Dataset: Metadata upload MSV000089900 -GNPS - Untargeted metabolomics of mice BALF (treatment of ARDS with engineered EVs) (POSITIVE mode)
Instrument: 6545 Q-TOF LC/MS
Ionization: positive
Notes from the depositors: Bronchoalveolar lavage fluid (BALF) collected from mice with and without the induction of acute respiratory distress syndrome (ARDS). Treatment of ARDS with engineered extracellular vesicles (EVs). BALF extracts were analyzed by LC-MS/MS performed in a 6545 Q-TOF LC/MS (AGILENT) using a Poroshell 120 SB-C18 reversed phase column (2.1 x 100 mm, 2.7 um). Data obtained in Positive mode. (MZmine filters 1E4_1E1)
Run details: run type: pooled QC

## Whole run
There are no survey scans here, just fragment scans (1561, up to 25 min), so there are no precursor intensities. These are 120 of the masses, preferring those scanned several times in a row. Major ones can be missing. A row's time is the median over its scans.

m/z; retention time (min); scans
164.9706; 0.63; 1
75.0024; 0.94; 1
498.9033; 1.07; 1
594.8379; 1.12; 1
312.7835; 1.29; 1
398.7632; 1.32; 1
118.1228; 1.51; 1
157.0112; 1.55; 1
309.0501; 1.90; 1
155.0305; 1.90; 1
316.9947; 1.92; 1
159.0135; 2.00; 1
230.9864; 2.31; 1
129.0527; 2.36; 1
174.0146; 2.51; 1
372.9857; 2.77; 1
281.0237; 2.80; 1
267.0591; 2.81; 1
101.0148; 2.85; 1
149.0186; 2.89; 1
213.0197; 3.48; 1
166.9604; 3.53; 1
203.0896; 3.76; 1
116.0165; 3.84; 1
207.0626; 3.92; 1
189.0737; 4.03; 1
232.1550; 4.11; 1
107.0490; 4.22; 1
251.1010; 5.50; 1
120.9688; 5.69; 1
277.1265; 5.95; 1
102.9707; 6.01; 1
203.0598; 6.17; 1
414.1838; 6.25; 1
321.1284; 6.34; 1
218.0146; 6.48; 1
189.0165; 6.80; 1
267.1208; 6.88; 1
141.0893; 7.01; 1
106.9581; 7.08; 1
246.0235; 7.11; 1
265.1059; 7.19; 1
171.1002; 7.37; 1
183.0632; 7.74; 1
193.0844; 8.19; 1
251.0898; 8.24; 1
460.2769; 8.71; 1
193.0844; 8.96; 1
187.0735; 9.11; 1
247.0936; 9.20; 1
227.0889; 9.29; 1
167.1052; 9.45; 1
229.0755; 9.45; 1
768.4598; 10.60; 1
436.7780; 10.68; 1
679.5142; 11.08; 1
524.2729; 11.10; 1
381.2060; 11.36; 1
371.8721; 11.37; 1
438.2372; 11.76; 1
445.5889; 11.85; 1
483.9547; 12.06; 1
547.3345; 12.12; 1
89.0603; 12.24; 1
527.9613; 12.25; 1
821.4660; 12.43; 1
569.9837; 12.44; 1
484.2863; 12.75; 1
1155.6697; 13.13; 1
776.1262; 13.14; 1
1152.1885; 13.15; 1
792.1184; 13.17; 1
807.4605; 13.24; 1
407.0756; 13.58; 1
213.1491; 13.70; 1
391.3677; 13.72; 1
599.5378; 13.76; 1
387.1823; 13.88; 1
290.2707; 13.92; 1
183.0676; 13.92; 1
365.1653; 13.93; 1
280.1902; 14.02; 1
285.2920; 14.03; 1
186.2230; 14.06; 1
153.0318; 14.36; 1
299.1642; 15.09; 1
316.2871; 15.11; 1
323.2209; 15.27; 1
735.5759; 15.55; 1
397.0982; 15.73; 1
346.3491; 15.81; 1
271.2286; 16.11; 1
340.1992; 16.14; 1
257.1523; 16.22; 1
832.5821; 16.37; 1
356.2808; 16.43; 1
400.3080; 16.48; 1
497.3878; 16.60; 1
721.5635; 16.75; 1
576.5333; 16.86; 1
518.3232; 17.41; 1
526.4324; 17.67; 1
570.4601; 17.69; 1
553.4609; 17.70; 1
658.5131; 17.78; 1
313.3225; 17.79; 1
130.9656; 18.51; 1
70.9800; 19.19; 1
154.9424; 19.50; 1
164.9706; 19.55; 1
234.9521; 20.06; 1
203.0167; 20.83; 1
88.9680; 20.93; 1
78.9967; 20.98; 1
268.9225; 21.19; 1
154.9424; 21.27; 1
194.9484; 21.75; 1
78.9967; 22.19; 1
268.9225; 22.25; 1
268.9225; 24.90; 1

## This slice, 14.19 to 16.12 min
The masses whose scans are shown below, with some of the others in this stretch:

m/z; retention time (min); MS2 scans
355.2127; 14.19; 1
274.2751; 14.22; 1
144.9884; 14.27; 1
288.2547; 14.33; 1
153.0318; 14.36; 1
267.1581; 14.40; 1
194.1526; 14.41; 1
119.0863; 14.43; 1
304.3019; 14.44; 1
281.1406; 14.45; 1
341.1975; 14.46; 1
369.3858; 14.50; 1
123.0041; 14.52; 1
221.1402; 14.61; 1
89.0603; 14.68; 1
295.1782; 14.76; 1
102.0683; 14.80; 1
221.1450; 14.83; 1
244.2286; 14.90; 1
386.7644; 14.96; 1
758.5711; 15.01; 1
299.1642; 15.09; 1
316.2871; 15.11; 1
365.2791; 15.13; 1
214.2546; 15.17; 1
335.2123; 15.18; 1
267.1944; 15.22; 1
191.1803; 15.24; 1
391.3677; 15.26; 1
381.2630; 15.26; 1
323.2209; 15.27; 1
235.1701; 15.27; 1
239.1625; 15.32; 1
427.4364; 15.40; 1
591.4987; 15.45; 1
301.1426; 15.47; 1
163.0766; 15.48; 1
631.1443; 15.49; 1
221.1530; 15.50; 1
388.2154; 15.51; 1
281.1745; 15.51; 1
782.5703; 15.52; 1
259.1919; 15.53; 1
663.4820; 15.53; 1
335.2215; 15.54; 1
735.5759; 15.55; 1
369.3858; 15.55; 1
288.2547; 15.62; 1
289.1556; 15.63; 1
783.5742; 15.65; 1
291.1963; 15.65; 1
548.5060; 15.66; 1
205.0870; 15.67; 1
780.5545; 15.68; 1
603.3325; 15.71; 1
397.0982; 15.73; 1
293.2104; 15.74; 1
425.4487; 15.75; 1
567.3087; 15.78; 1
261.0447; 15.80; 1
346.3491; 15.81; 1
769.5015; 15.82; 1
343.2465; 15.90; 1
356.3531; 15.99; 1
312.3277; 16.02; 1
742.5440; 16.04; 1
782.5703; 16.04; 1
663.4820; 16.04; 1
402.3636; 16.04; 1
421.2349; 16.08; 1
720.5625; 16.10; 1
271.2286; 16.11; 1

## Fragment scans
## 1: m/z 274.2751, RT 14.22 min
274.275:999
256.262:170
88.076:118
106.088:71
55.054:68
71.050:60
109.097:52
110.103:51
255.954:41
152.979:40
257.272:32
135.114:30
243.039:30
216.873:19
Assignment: The ion is C16H36NO2+.

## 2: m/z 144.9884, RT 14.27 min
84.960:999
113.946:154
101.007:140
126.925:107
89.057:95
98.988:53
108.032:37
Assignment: Reads as inorganic or metal-containing ion.

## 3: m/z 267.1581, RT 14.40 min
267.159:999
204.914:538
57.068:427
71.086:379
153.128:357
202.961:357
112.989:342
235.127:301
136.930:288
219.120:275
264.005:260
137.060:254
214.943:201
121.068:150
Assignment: Best ion formula, uncertain: C13H24NaO4+. This ion alone may not settle the call. Some main peaks are unassigned, so the spectrum may be mixed.

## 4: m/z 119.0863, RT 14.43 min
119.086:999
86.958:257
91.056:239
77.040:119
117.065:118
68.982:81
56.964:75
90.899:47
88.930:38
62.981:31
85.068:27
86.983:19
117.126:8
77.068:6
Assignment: The ion is C9H11+.

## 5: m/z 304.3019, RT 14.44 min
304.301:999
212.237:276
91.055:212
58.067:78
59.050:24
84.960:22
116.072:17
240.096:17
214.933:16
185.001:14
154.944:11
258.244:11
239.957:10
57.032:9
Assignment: [M]+ of C21H38N; probably Benzododecinium, CCCCCCCCCCCC[N+](C)(C)Cc1ccccc1 or a near isomer. A better scan would help confirm this.
Peaks:
- 91.055 = C7H7+
- 212.237 = C14H30N+ (loss of C7H8)
- 304.301 = C21H38N+ (precursor)

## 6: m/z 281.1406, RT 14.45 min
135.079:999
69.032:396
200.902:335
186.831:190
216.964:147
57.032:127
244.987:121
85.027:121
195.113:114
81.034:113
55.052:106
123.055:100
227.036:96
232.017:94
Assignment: Best ion formula, uncertain: C15H21O5+. A better scan would help confirm this. Some main peaks are unassigned, so the spectrum may be mixed.

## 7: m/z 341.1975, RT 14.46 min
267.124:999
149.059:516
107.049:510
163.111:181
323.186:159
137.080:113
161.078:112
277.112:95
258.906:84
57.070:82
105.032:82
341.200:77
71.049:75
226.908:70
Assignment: C18H29O6+; most likely C18H28O6 as [M+H]+. No structure assigned. Class: Benzene and substituted derivatives.
Peaks:
- 57.070 = C4H9+
- 71.049 = C4H7O+
- 107.049 = C7H7O+
- 137.080 = C5H13O4+
- 149.059 = C9H9O2+
- 163.111 = C11H15O+
- 267.124 = C14H19O5+ (loss of C4H10O)
- 323.186 = C18H27O5+ (loss of H2O)
- 341.200 = C18H29O6+ (precursor)
Chance of each structure for C18H28O6 [M+H]+:
- CC(C)(C)c1cc(CCC(=O)OCC(CO)(CO)CO)ccc1O (in silico) 21%
- not listed 79%

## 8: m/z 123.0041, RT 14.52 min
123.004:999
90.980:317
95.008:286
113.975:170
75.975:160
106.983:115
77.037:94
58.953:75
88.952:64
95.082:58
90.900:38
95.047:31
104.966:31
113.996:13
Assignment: Reads as inorganic or metal-containing ion. A better scan would help confirm this.

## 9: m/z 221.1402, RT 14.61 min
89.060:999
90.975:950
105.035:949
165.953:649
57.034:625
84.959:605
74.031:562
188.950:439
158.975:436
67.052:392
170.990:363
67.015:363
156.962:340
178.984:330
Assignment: Best ion formula, uncertain: C10H21O5+. A better scan would help confirm this. Some main peaks are unassigned, so the spectrum may be mixed.

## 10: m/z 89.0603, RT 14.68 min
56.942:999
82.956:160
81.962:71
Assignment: Best ion formula, uncertain: C4H9O2+. Some main peaks are unassigned, so the spectrum may be mixed.

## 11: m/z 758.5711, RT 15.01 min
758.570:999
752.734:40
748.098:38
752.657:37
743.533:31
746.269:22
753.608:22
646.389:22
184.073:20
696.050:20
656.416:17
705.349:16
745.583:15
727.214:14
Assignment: phosphatidylcholine; PC 34:2; C42H80NO8P; [M+H]+. Sum composition; the individual chains are not resolved.
Peaks:
- 184.073 = C5H15NO4P+
- 758.570 = C42H81NO8P+ (precursor)

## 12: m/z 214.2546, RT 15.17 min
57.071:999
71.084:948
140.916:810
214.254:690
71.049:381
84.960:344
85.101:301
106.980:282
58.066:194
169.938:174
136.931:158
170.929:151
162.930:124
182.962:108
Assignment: C14H32N+; most likely C14H31N as [M+H]+. No structure assigned.

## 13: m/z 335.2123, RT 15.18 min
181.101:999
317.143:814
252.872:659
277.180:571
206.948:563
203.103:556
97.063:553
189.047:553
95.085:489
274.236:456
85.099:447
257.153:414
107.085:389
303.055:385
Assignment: Formula: undetermined. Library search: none.

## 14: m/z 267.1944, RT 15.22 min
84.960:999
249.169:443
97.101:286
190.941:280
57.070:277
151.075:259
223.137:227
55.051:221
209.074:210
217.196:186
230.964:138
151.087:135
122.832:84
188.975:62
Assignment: Formula: undetermined. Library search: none.

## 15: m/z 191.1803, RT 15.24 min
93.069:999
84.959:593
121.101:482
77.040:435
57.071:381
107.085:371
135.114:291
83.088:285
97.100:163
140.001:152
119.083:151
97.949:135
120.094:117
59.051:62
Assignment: The ion is C14H23+.
Peaks:
- 57.071 = C4H9+
- 77.040 = C6H5+
- 93.069 = C7H9+ (loss of C7H14)
- 107.085 = C8H11+ (loss of C6H12)
- 120.094 = C9H12+•
- 121.101 = C9H13+ (loss of C5H10)

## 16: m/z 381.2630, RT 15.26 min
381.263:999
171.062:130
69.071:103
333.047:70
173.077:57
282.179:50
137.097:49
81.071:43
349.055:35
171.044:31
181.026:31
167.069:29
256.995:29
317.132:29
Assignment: Formula: undetermined. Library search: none.

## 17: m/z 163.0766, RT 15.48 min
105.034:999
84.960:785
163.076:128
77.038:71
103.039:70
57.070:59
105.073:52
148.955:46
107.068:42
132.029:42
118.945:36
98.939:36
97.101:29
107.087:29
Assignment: The ion is C10H11O2+.
Peaks:
- 77.038 = C6H5+ (loss of C4H6O2)
- 105.034 = C7H5O+ (loss of C3H6O)
- 163.076 = C10H11O2+ (precursor)
Chance of each structure for C10H12O3 [M+H-H2O]+:
- 2-hydroxypropyl benzoate, CC(O)COC(=O)c1ccccc1 6%
- 3-hydroxypropyl benzoate, O=C(OCCCO)c1ccccc1 4%
- not listed 90%

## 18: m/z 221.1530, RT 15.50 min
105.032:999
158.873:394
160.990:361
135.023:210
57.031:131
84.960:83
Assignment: Best ion formula, uncertain: C12H22NaO2+. This ion alone may not settle the call.

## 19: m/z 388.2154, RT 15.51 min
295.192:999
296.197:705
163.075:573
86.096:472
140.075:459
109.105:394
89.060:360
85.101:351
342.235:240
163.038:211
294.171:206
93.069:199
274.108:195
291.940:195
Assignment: Formula candidates: C22H30NO5+, score 0.19. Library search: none.

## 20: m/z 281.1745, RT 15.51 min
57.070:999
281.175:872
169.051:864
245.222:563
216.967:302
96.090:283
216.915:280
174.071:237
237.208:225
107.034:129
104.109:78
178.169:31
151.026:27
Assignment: The ion is C14H26NaO4+. This ion alone may not settle the call. Some main peaks are unassigned, so the spectrum may be mixed.

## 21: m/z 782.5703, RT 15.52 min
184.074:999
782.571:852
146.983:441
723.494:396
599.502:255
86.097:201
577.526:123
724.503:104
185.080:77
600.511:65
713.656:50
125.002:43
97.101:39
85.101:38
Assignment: Tentative: PC 34:1 (C42H82NO8P, [M+Na]+).
Peaks:
- 86.097 = C5H12N+
- 146.983 = C2H5NaO4P+
- 723.494 = C39H73NaO8P+ (loss of C3H9N)
- 782.571 = C42H82NNaO8P+ (precursor)

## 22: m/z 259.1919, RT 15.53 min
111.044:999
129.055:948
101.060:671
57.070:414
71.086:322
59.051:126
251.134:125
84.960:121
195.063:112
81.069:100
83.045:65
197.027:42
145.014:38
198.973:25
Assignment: [M+H]+ of C14H26O4; probably Mono(2-ethylhexyl) adipate, CCCCC(CC)COC(=O)CCCCC(=O)O or a near isomer. Class: Fatty Acyls.
Peaks:
- 57.070 = C4H9+
- 71.086 = C5H11+
- 81.069 = C6H9+
- 101.060 = C5H9O2+
- 111.044 = C6H7O2+
- 129.055 = C6H9O3+
Chance of each structure for C14H26O4 [M+H]+:
- Mono(2-ethylhexyl) adipate, CCCCC(CC)COC(=O)CCCCC(=O)O 39%
- Diisobutyl adipate, CC(C)COC(=O)CCCCC(=O)OCC(C)C 4%
- not listed 57%

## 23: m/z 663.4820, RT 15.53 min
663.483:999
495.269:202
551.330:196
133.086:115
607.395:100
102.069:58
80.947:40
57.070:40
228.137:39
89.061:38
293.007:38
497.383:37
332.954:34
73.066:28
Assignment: Formula: undetermined. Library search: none.

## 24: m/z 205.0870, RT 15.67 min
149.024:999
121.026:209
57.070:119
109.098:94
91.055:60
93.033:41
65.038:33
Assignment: [M+H-H2O]+ of C12H14O4, probably Monobutyl phthalate, CCCCOC(=O)c1ccccc1C(=O)O.
Peaks:
- 57.070 = C4H9+ (*CCCC)
- 91.055 = C7H7+
- 93.033 = C6H5O+
- 149.024 = C8H5O3+ (*C(=O)c1ccccc1C(=O)O)
Chance of each structure for C12H14O4 [M+H-H2O]+:
- Monobutyl phthalate, CCCCOC(=O)c1ccccc1C(=O)O 75%
- not listed 25%

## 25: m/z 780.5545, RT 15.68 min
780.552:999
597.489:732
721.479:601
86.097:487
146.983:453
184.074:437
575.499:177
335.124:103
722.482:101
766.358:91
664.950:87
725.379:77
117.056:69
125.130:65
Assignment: C42H80NNaO8P+; most likely C42H80NO8P as [M+Na]+. No structure assigned.
Peaks:
- 86.097 = C5H12N+
- 117.056 = C5H9O3+
- 146.983 = C2H5NaO4P+
- 335.124 = C12H25NaO7P+
- 721.479 = C39H71NaO8P+ (loss of C3H9N)
- 780.552 = C42H80NNaO8P+ (precursor)

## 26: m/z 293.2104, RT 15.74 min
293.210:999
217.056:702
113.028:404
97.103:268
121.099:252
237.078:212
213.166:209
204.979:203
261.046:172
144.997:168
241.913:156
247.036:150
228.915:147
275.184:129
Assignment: Best ion formula, uncertain: C16H30NaO3+. This ion alone may not settle the call. Some main peaks are unassigned, so the spectrum may be mixed.

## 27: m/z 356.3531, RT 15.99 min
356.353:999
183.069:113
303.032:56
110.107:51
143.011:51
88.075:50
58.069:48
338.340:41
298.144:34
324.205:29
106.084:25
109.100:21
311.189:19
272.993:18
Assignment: Best ion formula, uncertain: C22H46NO2+.

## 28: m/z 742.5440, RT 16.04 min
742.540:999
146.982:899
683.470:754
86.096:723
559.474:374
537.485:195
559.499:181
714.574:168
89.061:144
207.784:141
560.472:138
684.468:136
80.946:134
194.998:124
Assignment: Losses from the precursor: C3H9N to 683.470. Formula: undetermined. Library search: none.

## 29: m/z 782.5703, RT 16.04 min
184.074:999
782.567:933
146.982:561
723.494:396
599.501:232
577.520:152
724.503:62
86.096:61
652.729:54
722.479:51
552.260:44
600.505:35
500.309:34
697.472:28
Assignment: The ion is C42H82NNaO8P+. Class: Glycerophospholipids.
Peaks:
- 86.096 = C5H12N+
- 146.982 = C2H5NaO4P+
- 723.494 = C39H73NaO8P+ (loss of C3H9N)
- 782.567 = C42H82NNaO8P+ (precursor)

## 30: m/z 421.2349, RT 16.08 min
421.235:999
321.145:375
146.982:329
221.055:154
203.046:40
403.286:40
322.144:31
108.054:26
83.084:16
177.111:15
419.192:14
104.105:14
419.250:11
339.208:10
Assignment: C18H39NaO7P+; most likely C18H39O7P as [M+Na]+. No structure assigned.
Peaks:
- 146.982 = C2H5NaO4P+
- 221.055 = C6H15NaO5P+
- 321.145 = C12H27NaO6P+
- 421.235 = C18H39NaO7P+ (precursor)
Chance of each structure for C18H39O7P [M+Na]+:
- Tri(butoxyethyl)phosphate, CCCCOCCOP(=O)(OCCOCCCC)OCCOCCCC 17%
- not listed 83%

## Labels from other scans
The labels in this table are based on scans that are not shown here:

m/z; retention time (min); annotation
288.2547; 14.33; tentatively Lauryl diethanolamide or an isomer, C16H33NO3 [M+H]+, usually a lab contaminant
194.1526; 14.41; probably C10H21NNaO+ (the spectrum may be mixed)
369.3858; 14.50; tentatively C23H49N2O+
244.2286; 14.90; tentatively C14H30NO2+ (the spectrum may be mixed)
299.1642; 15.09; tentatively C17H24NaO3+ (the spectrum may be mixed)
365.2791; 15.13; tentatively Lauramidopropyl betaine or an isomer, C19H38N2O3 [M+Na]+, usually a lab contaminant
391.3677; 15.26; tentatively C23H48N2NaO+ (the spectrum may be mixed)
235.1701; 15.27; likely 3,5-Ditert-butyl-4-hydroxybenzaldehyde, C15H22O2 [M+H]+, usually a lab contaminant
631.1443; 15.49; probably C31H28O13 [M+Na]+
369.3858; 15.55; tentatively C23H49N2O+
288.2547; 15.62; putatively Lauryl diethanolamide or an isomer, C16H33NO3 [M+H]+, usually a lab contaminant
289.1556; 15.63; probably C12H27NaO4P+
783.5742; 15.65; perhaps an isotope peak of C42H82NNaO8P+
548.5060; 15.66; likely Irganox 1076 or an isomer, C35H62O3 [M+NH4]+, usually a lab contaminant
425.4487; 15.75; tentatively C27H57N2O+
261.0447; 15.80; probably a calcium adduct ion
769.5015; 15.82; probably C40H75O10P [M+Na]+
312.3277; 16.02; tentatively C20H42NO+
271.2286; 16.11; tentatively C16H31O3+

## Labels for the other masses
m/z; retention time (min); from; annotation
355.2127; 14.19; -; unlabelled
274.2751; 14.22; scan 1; probably C16H36NO2+
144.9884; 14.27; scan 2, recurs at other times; probably an inorganic or metal-containing ion (perhaps background, or a peak's tail)
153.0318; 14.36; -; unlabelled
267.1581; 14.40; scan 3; tentatively C13H24NaO4+ (the spectrum may be mixed)
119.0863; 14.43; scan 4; probably C9H11+
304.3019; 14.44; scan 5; likely Benzododecinium or an isomer, C21H38N [M]+, usually a lab contaminant
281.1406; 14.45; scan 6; tentatively C15H21O5+ (the spectrum may be mixed)
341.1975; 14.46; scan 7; probably C18H28O6 [M+H]+
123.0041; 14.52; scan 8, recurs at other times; probably an inorganic or metal-containing ion (perhaps background, or a peak's tail)
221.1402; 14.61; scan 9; tentatively C10H21O5+ (the spectrum may be mixed)
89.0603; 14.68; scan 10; tentatively C4H9O2+ (the spectrum may be mixed)
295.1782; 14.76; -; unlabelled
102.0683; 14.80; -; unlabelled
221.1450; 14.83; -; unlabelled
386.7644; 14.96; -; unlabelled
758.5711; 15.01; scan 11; PC 34:2, C42H80NO8P [M+H]+
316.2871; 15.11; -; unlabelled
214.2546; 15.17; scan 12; probably C14H31N [M+H]+
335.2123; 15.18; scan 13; unlabelled
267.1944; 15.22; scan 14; unlabelled
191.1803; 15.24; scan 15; C14H23+
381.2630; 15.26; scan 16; unlabelled
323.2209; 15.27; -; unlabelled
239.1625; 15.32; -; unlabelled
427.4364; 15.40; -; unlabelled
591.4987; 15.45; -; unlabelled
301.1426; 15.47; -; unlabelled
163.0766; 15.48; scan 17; C10H11O2+
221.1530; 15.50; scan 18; tentatively C12H22NaO2+
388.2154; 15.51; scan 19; unlabelled
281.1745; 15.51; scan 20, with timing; probably [M+Na]+ of the molecule that gives 259.1919 (likely Mono(2-ethylhexyl) adipate or an isomer), usually a lab contaminant
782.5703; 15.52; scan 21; tentatively PC 34:1 or an isomer, C42H82NO8P [M+Na]+
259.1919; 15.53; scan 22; likely Mono(2-ethylhexyl) adipate or an isomer, C14H26O4 [M+H]+, usually a lab contaminant
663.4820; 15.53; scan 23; unlabelled
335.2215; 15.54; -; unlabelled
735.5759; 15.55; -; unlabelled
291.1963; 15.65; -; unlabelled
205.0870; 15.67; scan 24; likely Monobutyl phthalate, C12H14O4 [M+H-H2O]+, usually a lab contaminant
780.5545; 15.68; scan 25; probably C42H80NO8P [M+Na]+
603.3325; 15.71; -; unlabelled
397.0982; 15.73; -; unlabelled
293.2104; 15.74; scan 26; tentatively C16H30NaO3+ (the spectrum may be mixed)
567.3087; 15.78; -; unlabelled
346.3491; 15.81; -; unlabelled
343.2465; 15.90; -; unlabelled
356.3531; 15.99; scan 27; tentatively C22H46NO2+
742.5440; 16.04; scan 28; unlabelled
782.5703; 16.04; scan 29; C42H82NNaO8P+
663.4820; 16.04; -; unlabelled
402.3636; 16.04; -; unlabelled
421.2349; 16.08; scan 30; probably C18H39O7P [M+Na]+
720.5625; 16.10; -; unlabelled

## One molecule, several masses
- At 15.53 min, 2 masses probably come from one molecule, likely Mono(2-ethylhexyl) adipate or an isomer (C14H26O4), usually a lab contaminant: 259.1919 [M+H]+ and 281.1745 [M+Na]+.